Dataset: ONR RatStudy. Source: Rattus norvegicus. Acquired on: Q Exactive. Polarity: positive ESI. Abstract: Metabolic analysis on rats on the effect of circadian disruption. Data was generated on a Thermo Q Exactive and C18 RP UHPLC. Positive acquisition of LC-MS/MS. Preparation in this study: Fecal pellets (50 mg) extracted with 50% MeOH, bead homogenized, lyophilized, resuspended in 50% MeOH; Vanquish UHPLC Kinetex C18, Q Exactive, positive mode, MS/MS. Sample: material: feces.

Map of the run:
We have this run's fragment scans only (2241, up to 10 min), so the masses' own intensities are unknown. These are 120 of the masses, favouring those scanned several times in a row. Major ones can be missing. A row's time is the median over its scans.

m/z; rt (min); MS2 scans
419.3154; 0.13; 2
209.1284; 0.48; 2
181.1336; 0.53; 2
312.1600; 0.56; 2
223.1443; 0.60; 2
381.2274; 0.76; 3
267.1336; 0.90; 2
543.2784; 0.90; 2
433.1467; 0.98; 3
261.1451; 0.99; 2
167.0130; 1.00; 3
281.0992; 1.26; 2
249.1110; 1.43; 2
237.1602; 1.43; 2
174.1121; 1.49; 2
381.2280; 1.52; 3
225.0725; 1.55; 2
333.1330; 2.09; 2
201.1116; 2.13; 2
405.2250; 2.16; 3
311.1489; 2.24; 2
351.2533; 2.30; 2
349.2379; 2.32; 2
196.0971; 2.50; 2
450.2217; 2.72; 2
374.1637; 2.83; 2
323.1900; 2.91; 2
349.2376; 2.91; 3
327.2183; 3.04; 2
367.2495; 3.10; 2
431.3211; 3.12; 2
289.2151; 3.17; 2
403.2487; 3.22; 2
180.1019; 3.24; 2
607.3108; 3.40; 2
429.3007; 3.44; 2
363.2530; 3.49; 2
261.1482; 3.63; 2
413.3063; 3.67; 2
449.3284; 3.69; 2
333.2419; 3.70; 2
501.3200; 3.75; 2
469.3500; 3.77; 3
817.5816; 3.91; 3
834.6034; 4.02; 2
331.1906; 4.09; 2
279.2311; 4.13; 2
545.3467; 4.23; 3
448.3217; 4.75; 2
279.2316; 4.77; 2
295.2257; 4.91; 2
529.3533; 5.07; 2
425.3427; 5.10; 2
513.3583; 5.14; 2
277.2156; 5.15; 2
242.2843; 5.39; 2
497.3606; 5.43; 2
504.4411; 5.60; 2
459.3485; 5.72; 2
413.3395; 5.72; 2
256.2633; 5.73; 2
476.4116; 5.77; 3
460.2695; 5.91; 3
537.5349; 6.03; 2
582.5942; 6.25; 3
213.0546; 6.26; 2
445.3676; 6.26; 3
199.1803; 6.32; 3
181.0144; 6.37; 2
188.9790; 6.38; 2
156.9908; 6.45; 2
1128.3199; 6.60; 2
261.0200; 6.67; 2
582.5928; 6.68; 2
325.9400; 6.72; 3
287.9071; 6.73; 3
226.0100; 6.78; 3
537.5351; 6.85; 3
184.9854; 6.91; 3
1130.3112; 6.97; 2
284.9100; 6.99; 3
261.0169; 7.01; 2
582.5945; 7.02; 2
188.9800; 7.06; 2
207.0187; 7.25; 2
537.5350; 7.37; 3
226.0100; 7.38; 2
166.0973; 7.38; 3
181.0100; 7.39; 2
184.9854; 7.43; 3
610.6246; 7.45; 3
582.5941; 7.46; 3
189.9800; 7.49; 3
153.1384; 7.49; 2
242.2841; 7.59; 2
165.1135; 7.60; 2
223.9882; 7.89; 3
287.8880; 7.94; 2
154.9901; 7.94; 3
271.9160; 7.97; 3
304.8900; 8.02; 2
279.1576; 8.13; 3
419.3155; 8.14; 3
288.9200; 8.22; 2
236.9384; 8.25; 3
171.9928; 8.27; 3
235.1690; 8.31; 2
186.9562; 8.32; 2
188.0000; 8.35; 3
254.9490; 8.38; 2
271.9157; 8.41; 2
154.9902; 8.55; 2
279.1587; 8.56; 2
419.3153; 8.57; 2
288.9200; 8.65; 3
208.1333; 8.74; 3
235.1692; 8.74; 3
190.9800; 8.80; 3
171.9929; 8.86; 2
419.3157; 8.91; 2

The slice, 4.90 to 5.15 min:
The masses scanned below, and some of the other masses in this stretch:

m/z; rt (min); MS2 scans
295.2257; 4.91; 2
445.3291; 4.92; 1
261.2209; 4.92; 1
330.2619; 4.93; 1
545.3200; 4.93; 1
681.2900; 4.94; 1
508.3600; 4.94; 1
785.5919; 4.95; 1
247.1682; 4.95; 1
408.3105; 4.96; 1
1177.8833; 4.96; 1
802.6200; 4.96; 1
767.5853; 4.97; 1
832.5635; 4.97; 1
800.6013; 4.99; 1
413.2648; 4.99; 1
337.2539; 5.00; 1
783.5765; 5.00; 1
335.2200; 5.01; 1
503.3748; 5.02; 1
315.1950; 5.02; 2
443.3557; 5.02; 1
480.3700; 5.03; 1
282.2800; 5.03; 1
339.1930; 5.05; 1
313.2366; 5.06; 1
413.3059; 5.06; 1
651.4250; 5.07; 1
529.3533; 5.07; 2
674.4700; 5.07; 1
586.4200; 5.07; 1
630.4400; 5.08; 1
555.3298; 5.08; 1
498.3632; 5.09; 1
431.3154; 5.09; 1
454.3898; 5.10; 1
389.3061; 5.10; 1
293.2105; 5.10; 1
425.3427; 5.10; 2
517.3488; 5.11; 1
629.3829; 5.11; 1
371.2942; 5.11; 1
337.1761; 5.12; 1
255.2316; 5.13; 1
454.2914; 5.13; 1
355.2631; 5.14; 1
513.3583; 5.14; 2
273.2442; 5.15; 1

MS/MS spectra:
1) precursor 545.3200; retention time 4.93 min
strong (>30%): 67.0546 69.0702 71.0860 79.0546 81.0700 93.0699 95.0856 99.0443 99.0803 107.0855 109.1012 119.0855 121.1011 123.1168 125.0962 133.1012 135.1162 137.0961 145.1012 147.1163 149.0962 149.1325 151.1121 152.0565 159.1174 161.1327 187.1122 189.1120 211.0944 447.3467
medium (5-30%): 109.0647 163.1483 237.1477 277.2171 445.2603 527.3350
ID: Small ions: 163.1483 C12H19+, 161.1327 C12H17+, 159.1174 C12H15+, 151.1121 C10H15O+, 149.1325 C11H17+, 147.1163 C11H15+, 145.1012 C11H13+, 135.1162 C10H15+, 133.1012 C10H13+, 123.1168 C9H15+, 119.0855 C9H11+, 109.1012 C8H13+, 107.0855 C8H11+, 99.0443 C5H7O2+, 95.0856 C7H11+, 93.0699 C7H9+, 81.0700 C6H9+, 79.0546 C6H7+, 71.0860 C5H11+, 69.0702 C5H9+, 67.0546 C5H7+. Candidate ion formulas, none certain: C30H45N2O7+ 0.11. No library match.

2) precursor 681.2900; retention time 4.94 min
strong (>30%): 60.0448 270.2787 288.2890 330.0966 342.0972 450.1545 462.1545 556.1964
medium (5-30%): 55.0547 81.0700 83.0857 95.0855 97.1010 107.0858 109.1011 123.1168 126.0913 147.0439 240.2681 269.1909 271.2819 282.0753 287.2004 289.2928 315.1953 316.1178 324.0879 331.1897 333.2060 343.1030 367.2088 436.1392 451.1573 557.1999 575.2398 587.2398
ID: Small ions: 123.1168 C9H15+, 109.1011 C8H13+, 107.0858 C8H11+, 97.1010 C7H13+, 95.0855 C7H11+, 83.0857 C6H11+, 81.0700 C6H9+, 60.0448 C2H6NO+, 55.0547 C4H7+. Formula: undetermined. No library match.

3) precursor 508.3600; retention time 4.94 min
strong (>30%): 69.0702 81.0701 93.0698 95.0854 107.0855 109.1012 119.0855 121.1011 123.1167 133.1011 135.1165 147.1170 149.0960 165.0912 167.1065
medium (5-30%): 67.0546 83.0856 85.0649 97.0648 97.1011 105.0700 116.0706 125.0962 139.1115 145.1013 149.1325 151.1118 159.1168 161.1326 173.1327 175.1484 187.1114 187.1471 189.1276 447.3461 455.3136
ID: Small ions: 173.1327 C13H17+, 161.1326 C12H17+, 159.1168 C12H15+, 149.1325 C11H17+, 147.1170 C11H15+, 145.1013 C11H13+, 135.1165 C10H15+, 133.1011 C10H13+, 123.1167 C9H15+, 119.0855 C9H11+, 116.0706 C5H10NO2+, 109.1012 C8H13+, 107.0855 C8H11+, 105.0700 C8H9+, 97.1011 C7H13+, 95.0854 C7H11+, 93.0698 C7H9+, 83.0856 C6H11+, 81.0701 C6H9+, 69.0702 C5H9+, 67.0546 C5H7+. Candidate ion formulas, none certain: C29H50NO6+ 0.31. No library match.

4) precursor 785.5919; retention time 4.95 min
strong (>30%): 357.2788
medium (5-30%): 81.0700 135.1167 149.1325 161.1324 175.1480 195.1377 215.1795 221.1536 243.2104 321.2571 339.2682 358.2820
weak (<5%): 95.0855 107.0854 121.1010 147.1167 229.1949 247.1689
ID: Composition C48H81O8+; not identified further. Likely class: Steroids and steroid derivatives.
Assigned peaks: 357.2788 C24H37O2+; 339.2682 C24H35O+; 321.2571 C24H33+; 247.1689 C16H23O2+; 243.2104 C18H27+; 229.1949 C17H25+; 221.1536 C14H21O2+; 215.1795 C16H23+; 195.1377 C12H19O2+; 175.1480 C13H19+; 161.1324 C12H17+; 149.1325 C11H17+; 147.1167 C11H15+; 135.1167 C10H15+; 107.0854 C8H11+; 95.0855 C7H11+; 81.0700 C6H9+

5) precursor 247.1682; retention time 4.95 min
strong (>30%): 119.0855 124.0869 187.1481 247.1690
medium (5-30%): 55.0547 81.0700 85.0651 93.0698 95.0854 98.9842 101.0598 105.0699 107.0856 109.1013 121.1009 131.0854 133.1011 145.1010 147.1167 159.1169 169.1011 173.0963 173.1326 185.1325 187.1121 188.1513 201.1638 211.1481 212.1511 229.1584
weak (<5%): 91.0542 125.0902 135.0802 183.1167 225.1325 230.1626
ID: Composition C16H23O2+; not identified further. May be an in-source fragment.
Assigned peaks: 247.1690 C16H23O2+ precursor; 229.1584 C16H21O+ (H2O lost); 211.1481 C16H19+ (2 H2O lost); 201.1638 C15H21+ (CH2O2 lost); 187.1481 C14H19+ (C2H4O2 lost); 187.1121 C13H15O+ (C3H8O lost); 185.1325 C14H17+ (C2H6O2 lost); 183.1167 C14H15+; 173.1326 C13H17+ (C3H6O2 lost); 173.0963 C12H13O+ (C4H10O lost); 169.1011 C13H13+; 159.1169 C12H15+ (C4H8O2 lost); 147.1167 C11H15+; 145.1010 C11H13+; 135.0802 C9H11O+; 133.1011 C10H13+; 131.0854 C10H11+; 119.0855 C9H11+; 109.1013 C8H13+; 107.0856 C8H11+; 105.0699 C8H9+; 101.0598 C5H9O2+; 95.0854 C7H11+; 93.0698 C7H9+; 91.0542 C7H7+; 85.0651 C5H9O+; 81.0700 C6H9+; 55.0547 C4H7+

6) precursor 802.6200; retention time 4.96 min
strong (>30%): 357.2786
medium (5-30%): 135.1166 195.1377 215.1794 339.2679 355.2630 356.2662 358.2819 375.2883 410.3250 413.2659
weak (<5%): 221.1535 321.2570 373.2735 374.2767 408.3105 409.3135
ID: Composition C48H84NO8+; not identified further. Another ion of the same compound would help confirm this.
Assigned peaks: 410.3250 C24H44NO4+; 409.3135 C21H45O7+; 408.3105 C24H42NO4+; 375.2883 C24H39O3+; 373.2735 C24H37O3+; 357.2786 C24H37O2+; 355.2630 C24H35O2+; 339.2679 C24H35O+; 321.2570 C24H33+; 221.1535 C14H21O2+; 215.1794 C16H23+; 195.1377 C12H19O2+; 135.1166 C10H15+

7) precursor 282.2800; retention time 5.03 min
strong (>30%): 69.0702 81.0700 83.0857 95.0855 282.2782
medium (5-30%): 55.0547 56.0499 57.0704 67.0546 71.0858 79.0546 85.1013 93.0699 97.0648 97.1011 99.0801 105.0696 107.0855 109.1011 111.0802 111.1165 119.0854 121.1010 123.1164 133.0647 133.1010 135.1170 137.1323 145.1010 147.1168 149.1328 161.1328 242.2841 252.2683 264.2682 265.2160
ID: Composition C18H36NO+; not identified further.
Assigned peaks: 282.2782 C18H36NO+ precursor; 264.2682 C18H34N+ (H2O lost); 252.2683 C17H34N+ (CH2O lost); 149.1328 C11H17+; 147.1168 C11H15+; 137.1323 C10H17+; 135.1170 C10H15+; 133.1010 C10H13+; 123.1164 C9H15+; 119.0854 C9H11+; 111.1165 C8H15+; 111.0802 C7H11O+; 109.1011 C8H13+; 107.0855 C8H11+; 105.0696 C8H9+; 99.0801 C6H11O+; 97.1011 C7H13+; 97.0648 C6H9O+; 95.0855 C7H11+; 93.0699 C7H9+; 85.1013 C6H13+; 83.0857 C6H11+; 81.0700 C6H9+; 79.0546 C6H7+; 71.0858 C5H11+; 69.0702 C5H9+; 67.0546 C5H7+; 57.0704 C4H9+; 56.0499 C3H6N+; 55.0547 C4H7+

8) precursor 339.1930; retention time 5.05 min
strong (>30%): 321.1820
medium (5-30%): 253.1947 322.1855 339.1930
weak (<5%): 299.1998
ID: Composition C20H28NaO3+; not identified further.
Assigned peaks: 339.1930 C20H28NaO3+ precursor; 321.1820 C20H26NaO2+ (H2O lost); 253.1947 C19H25+ (CH3NaO3 lost)

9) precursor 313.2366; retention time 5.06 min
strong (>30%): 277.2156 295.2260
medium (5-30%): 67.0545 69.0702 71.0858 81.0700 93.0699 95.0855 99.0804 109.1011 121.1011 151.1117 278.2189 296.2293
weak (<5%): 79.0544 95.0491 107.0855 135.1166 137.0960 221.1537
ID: Ion C18H33O4+, likely [M+H]+ of C18H32O4; structure open.
Assigned peaks: 295.2260 C18H31O3+ (H2O lost); 277.2156 C18H29O2+ (2 H2O lost); 151.1117 C10H15O+; 137.0960 C9H13O+; 135.1166 C10H15+; 109.1011 C8H13+; 107.0855 C8H11+; 99.0804 C6H11O+; 95.0855 C7H11+; 95.0491 C6H7O+; 93.0699 C7H9+; 81.0700 C6H9+; 79.0544 C6H7+; 71.0858 C5H11+; 69.0702 C5H9+; 67.0545 C5H7+

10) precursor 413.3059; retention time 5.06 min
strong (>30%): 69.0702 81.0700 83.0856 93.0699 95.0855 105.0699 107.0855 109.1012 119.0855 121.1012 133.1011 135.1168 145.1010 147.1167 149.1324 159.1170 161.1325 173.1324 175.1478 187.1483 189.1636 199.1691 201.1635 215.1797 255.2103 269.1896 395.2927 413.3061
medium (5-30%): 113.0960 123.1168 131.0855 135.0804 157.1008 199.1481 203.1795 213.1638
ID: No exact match. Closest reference: Asiatic Acid, CC1CCC2(C(=O)O)CCC3(C)C(=CCC4C5(C)CC(O)C(O)C(C)(CO)C5CCC43C)C2C1C ([M+H-H2O]+ 471.3469), shifted by -58.0419 (-C3H6O). (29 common, 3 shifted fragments) Ion formula C27H41O3+. The scaffold is a hypothesis.
Assigned peaks: 413.3061 C27H41O3+ precursor; 395.2927 C27H39O2+ (H2O lost); 215.1797 C16H23+; 213.1638 C16H21+; 203.1795 C15H23+; 201.1635 C15H21+; 199.1481 C15H19+; 189.1636 C14H21+; 187.1483 C14H19+; 175.1478 C13H19+; 173.1324 C13H17+; 161.1325 C12H17+; 159.1170 C12H15+; 157.1008 C12H13+; 149.1324 C11H17+; 147.1167 C11H15+; 145.1010 C11H13+; 135.1168 C10H15+; 133.1011 C10H13+; 131.0855 C10H11+; 119.0855 C9H11+; 109.1012 C8H13+; 107.0855 C8H11+; 105.0699 C8H9+; 95.0855 C7H11+; 93.0699 C7H9+; 81.0700 C6H9+; 69.0702 C5H9+

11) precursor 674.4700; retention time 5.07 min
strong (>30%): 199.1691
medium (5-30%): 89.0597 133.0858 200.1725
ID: [M+NH4]+ of C32H64O13, probably CCCCCCCCCC(=O)OCCOCCOCCOCCOCCOCCOCCOCCOCCOCCOCCO.
Possible structures for C32H64O13 [M+NH4]+ (probability): CCCCCCCCCC(=O)OCCOCCOCCOCCOCCOCCOCCOCCOCCOCCOCCO, p=74%; something else, p=26%
Assigned peaks: 199.1691 C12H23O2+ (piece *CCOC(=O)CCCCCCCCC); 133.0858 C6H13O3+ (piece *CCOCCOCCO); 89.0597 C4H9O2+ (piece *CCOCCO)

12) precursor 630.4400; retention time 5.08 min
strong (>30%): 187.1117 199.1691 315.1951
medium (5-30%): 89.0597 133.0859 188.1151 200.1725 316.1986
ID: Tentatively CCCCCCCCCC(=O)OCCOCCOCCOCCOCCOCCOCCOCCOCCOCCO (C30H60O12, [M+NH4]+). Likely class: Fatty Acyls. This scan alone may not settle the call.
Possible structures for C30H60O12 [M+NH4]+ (probability): CCCCCCCCCC(=O)OCCOCCOCCOCCOCCOCCOCCOCCOCCOCCO, p=64%; something else, p=36%
Assigned peaks: 315.1951 C20H27O3+; 199.1691 C12H23O2+; 187.1117 C13H15O+; 133.0859 C6H13O3+; 89.0597 C4H9O2+

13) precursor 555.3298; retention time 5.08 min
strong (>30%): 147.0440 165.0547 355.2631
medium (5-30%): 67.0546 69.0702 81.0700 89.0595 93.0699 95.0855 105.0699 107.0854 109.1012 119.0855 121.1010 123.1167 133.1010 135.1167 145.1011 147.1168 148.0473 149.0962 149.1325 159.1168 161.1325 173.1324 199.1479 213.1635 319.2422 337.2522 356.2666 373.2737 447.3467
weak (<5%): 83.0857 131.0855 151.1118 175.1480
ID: Ion C33H47O7+, likely [M+H]+ of C33H46O7; structure open. Likely class: Steroids and steroid derivatives.
Assigned peaks: 373.2737 C24H37O3+; 355.2631 C24H35O2+; 337.2522 C24H33O+; 319.2422 C24H31+; 213.1635 C16H21+; 199.1479 C15H19+; 175.1480 C13H19+; 173.1324 C13H17+; 165.0547 C9H9O3+; 161.1325 C12H17+; 159.1168 C12H15+; 151.1118 C10H15O+; 149.1325 C11H17+; 149.0962 C10H13O+; 147.1168 C11H15+; 147.0440 C9H7O2+; 145.1011 C11H13+; 135.1167 C10H15+; 133.1010 C10H13+; 131.0855 C10H11+; 123.1167 C9H15+; 119.0855 C9H11+; 109.1012 C8H13+; 107.0854 C8H11+; 105.0699 C8H9+; 95.0855 C7H11+; 93.0699 C7H9+; 83.0857 C6H11+; 81.0700 C6H9+; 69.0702 C5H9+; 67.0546 C5H7+

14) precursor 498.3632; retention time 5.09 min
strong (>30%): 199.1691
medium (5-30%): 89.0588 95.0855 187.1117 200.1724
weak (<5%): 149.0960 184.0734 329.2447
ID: Tentatively CCCCCCCCCC(=O)OCCOCCOCCOCCOCCOCCOCCO (C24H48O9, [M+NH4]+). Likely class: Fatty Acyls.
Possible structures for C24H48O9 [M+NH4]+ (probability): CCCCCCCCCC(=O)OCCOCCOCCOCCOCCOCCOCCO, p=67%; something else, p=33%
Assigned peaks: 199.1691 C12H23O2+; 187.1117 C13H15O+; 149.0960 C10H13O+; 95.0855 C7H11+; 89.0588 C4H9O2+

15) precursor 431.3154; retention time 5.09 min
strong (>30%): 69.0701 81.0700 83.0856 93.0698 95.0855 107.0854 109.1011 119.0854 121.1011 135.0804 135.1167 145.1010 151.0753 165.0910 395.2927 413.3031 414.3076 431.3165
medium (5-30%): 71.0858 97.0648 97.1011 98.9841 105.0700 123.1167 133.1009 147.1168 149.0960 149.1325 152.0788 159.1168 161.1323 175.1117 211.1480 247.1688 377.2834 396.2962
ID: Composition C27H43O4+; not identified further. Likely class: Steroids and steroid derivatives.
Assigned peaks: 431.3165 C27H43O4+ precursor; 413.3031 C27H41O3+ (H2O lost); 395.2927 C27H39O2+ (2 H2O lost); 377.2834 C27H37O+ (3 H2O lost); 247.1688 C16H23O2+; 211.1480 C16H19+; 175.1117 C12H15O+; 165.0910 C10H13O2+; 161.1323 C12H17+; 159.1168 C12H15+; 151.0753 C9H11O2+; 149.1325 C11H17+; 149.0960 C10H13O+; 147.1168 C11H15+; 145.1010 C11H13+; 135.1167 C10H15+; 135.0804 C9H11O+; 133.1009 C10H13+; 123.1167 C9H15+; 119.0854 C9H11+; 109.1011 C8H13+; 107.0854 C8H11+; 105.0700 C8H9+; 97.1011 C7H13+; 97.0648 C6H9O+; 95.0855 C7H11+; 93.0698 C7H9+; 83.0856 C6H11+; 81.0700 C6H9+; 71.0858 C5H11+; 69.0701 C5H9+

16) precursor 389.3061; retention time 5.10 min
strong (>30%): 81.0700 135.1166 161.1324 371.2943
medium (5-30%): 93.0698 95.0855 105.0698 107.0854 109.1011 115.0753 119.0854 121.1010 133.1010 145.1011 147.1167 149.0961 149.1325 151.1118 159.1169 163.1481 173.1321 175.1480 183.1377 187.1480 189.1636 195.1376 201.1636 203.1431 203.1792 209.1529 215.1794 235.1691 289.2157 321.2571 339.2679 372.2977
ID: Composition C25H41O3+; not identified further. Likely class: Steroids and steroid derivatives.
Assigned peaks: 371.2943 C25H39O2+ (H2O lost); 339.2679 C24H35O+; 321.2571 C24H33+; 289.2157 C19H29O2+; 235.1691 C15H23O2+; 215.1794 C16H23+; 209.1529 C13H21O2+; 203.1792 C15H23+; 203.1431 C14H19O+; 201.1636 C15H21+; 195.1376 C12H19O2+; 189.1636 C14H21+; 187.1480 C14H19+; 183.1377 C11H19O2+; 175.1480 C13H19+; 173.1321 C13H17+; 163.1481 C12H19+; 161.1324 C12H17+; 159.1169 C12H15+; 151.1118 C10H15O+; 149.1325 C11H17+; 149.0961 C10H13O+; 147.1167 C11H15+; 145.1011 C11H13+; 135.1166 C10H15+; 133.1010 C10H13+; 119.0854 C9H11+; 115.0753 C6H11O2+; 109.1011 C8H13+; 107.0854 C8H11+; 105.0698 C8H9+; 95.0855 C7H11+; 93.0698 C7H9+; 81.0700 C6H9+

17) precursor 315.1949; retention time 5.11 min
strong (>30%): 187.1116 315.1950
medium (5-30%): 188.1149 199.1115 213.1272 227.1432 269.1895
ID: 1,4a-dimethyl-9-oxo-7-propan-2-yl-3,4,10,10a-tetrahydro-2H-phenanthrene-1-carboxylic acid, C20H26O3, [M+H]+, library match (level 2). SMILES C1(=O)CC2C(C)(C(=O)O)CCCC2(C)c2ccc(C(C)C)cc21. (Lipids and lipid-like molecules / Prenol lipids).
Assigned peaks: 315.1950 C20H27O3+ precursor; 269.1895 C19H25O+ (CH2O2 lost); 227.1432 C16H19O+ (C4H8O2 lost); 213.1272 C15H17O+; 199.1115 C14H15O+; 187.1116 C13H15O+

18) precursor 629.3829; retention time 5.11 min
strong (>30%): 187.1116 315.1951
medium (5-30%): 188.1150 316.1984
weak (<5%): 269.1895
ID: Composition C40H53O6+; not identified further. Likely class: Prenol lipids.
Assigned peaks: 315.1951 C20H27O3+; 269.1895 C19H25O+; 187.1116 C13H15O+

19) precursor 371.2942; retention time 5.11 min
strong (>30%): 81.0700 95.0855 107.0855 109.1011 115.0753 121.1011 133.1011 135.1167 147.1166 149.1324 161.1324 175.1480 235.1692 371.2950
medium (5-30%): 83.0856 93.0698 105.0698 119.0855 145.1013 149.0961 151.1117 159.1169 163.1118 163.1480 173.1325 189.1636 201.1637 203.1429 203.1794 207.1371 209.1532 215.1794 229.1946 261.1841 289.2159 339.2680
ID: Composition C25H39O2+; not identified further. Likely class: Steroids and steroid derivatives.
Assigned peaks: 371.2950 C25H39O2+ precursor; 339.2680 C24H35O+ (CH4O lost); 289.2159 C19H29O2+ (C6H10 lost); 261.1841 C17H25O2+; 235.1692 C15H23O2+; 229.1946 C17H25+; 215.1794 C16H23+; 209.1532 C13H21O2+; 207.1371 C13H19O2+; 203.1794 C15H23+; 203.1429 C14H19O+; 201.1637 C15H21+; 189.1636 C14H21+; 175.1480 C13H19+; 173.1325 C13H17+; 163.1480 C12H19+; 163.1118 C11H15O+; 161.1324 C12H17+; 159.1169 C12H15+; 151.1117 C10H15O+; 149.1324 C11H17+; 149.0961 C10H13O+; 147.1166 C11H15+; 145.1013 C11H13+; 135.1167 C10H15+; 133.1011 C10H13+; 119.0855 C9H11+; 115.0753 C6H11O2+; 109.1011 C8H13+; 107.0855 C8H11+; 105.0698 C8H9+; 95.0855 C7H11+; 93.0698 C7H9+; 83.0856 C6H11+; 81.0700 C6H9+

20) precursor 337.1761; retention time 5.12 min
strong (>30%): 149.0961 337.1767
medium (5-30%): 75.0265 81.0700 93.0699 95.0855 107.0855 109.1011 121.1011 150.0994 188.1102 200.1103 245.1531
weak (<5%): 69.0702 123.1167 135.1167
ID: Tentatively 4-Oxoretinoic acid, CC(C=CC1=C(C)C(=O)CCC1(C)C)=CC=CC(C)=CC(=O)O or a related isomer (C20H26O3, [M+Na]+). This scan alone may not settle the call.
Possible structures for C20H26O3 [M+Na]+ (probability): 4-Oxoretinoic acid, CC(C=CC1=C(C)C(=O)CCC1(C)C)=CC=CC(C)=CC(=O)O, p=28%; CC(C)C1=C2C3CC=C(C=O)CC(=O)C3(C)CCC2(C=O)CC1, p=4%; Momilactone A, C=CC1(C)CCC2C(=CC3OC(=O)C4(C)C(=O)CCC2(C)C34)C1, p=4%; DACP analog of retinoic acid, CC(=O)C1=C(C=CC(C)=CC=CC(C)=CC(=O)O)C(C)(C)CC1, p=3%; something else, p=61%
Assigned peaks: 337.1767 C20H26NaO3+ precursor; 245.1531 C16H21O2+ (C4H5NaO lost); 149.0961 C10H13O+; 135.1167 C10H15+; 123.1167 C9H15+; 109.1011 C8H13+; 107.0855 C8H11+; 95.0855 C7H11+; 93.0699 C7H9+; 81.0700 C6H9+; 69.0702 C5H9+

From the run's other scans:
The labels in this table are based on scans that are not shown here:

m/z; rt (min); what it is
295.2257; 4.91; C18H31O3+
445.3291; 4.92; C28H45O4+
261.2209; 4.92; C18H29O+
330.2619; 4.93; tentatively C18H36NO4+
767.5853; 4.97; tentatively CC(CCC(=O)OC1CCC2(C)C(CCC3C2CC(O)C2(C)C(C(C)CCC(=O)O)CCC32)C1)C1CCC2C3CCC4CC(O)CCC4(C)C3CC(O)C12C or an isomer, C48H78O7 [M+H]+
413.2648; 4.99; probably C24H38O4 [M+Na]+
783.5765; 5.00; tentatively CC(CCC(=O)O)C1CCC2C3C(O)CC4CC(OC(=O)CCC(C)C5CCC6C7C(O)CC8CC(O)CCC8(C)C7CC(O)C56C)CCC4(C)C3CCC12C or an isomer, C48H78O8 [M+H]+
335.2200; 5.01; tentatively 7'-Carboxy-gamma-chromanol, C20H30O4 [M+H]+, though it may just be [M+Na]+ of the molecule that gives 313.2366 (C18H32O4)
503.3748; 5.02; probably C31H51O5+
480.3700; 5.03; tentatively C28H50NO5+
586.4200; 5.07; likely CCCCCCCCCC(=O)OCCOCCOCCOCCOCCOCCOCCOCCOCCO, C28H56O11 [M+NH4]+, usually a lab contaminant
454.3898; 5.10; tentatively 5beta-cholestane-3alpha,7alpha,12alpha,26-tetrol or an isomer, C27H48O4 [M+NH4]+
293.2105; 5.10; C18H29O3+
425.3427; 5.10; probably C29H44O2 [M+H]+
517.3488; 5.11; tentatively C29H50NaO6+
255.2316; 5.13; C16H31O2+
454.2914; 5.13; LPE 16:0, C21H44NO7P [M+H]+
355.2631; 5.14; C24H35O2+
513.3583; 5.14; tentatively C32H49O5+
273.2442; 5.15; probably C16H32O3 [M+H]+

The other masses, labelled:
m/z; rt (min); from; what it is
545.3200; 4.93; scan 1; unlabelled
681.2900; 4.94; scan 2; unlabelled
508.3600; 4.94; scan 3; unlabelled
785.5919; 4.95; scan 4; C48H81O8+
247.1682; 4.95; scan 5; C16H23O2+
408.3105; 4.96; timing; probably [M+NH4]+ of the molecule that gives 413.2648 (C24H38O4)
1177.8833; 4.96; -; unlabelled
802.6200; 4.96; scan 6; probably C48H84NO8+
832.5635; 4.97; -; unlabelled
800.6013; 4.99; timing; probably [M+NH4]+ of the molecule that gives 783.5765 (C48H78O8)
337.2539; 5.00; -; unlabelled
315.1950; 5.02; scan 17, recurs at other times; putatively 1,4a-dimethyl-9-oxo-7-propan-2-yl-3,4,10,10a-tetrahydro-2H-phenanthrene-1-carboxylic acid, C20H26O3 [M+H]+ (perhaps background, or a peak's tail)
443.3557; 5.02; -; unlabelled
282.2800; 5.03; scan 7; C18H36NO+
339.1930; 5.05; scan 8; C20H28NaO3+
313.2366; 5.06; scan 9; probably C18H32O4 [M+H]+
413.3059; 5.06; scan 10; C27H41O3+
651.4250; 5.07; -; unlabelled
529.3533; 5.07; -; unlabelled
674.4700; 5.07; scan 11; likely CCCCCCCCCC(=O)OCCOCCOCCOCCOCCOCCOCCOCCOCCOCCOCCO, C32H64O13 [M+NH4]+, usually a lab contaminant
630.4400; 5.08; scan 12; tentatively CCCCCCCCCC(=O)OCCOCCOCCOCCOCCOCCOCCOCCOCCOCCO, C30H60O12 [M+NH4]+, usually a lab contaminant
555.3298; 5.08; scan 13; probably C33H46O7 [M+H]+
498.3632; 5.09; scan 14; tentatively CCCCCCCCCC(=O)OCCOCCOCCOCCOCCOCCOCCO, C24H48O9 [M+NH4]+, usually a lab contaminant
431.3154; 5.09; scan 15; C27H43O4+
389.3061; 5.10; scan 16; C25H41O3+
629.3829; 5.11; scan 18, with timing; probably [2M+H]+ of the molecule that gives 337.1761 (tentatively 4-Oxoretinoic acid or an isomer)
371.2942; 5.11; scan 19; C25H39O2+
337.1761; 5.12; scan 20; tentatively 4-Oxoretinoic acid or an isomer, C20H26O3 [M+Na]+

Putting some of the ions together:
- At 4.99 min, 2 masses probably come from one molecule, C24H38O4: 413.2648 [M+Na]+ and 408.3105 [M+NH4]+.
- At 5.00 min, 2 masses probably come from one molecule, tentatively CC(CCC(=O)O)C1CCC2C3C(O)CC4CC(OC(=O)CCC(C)C5CCC6C7C(O)CC8CC(O)CCC8(C)C7CC(O)C56C)CCC4(C)C3CCC12C or an isomer (C48H78O8): 783.5765 [M+H]+ and 800.6013 [M+NH4]+.
- At 5.12 min, 2 masses probably come from one molecule, tentatively 4-Oxoretinoic acid or an isomer (C20H26O3): 337.1761 [M+Na]+ and 629.3829 [2M+H]+.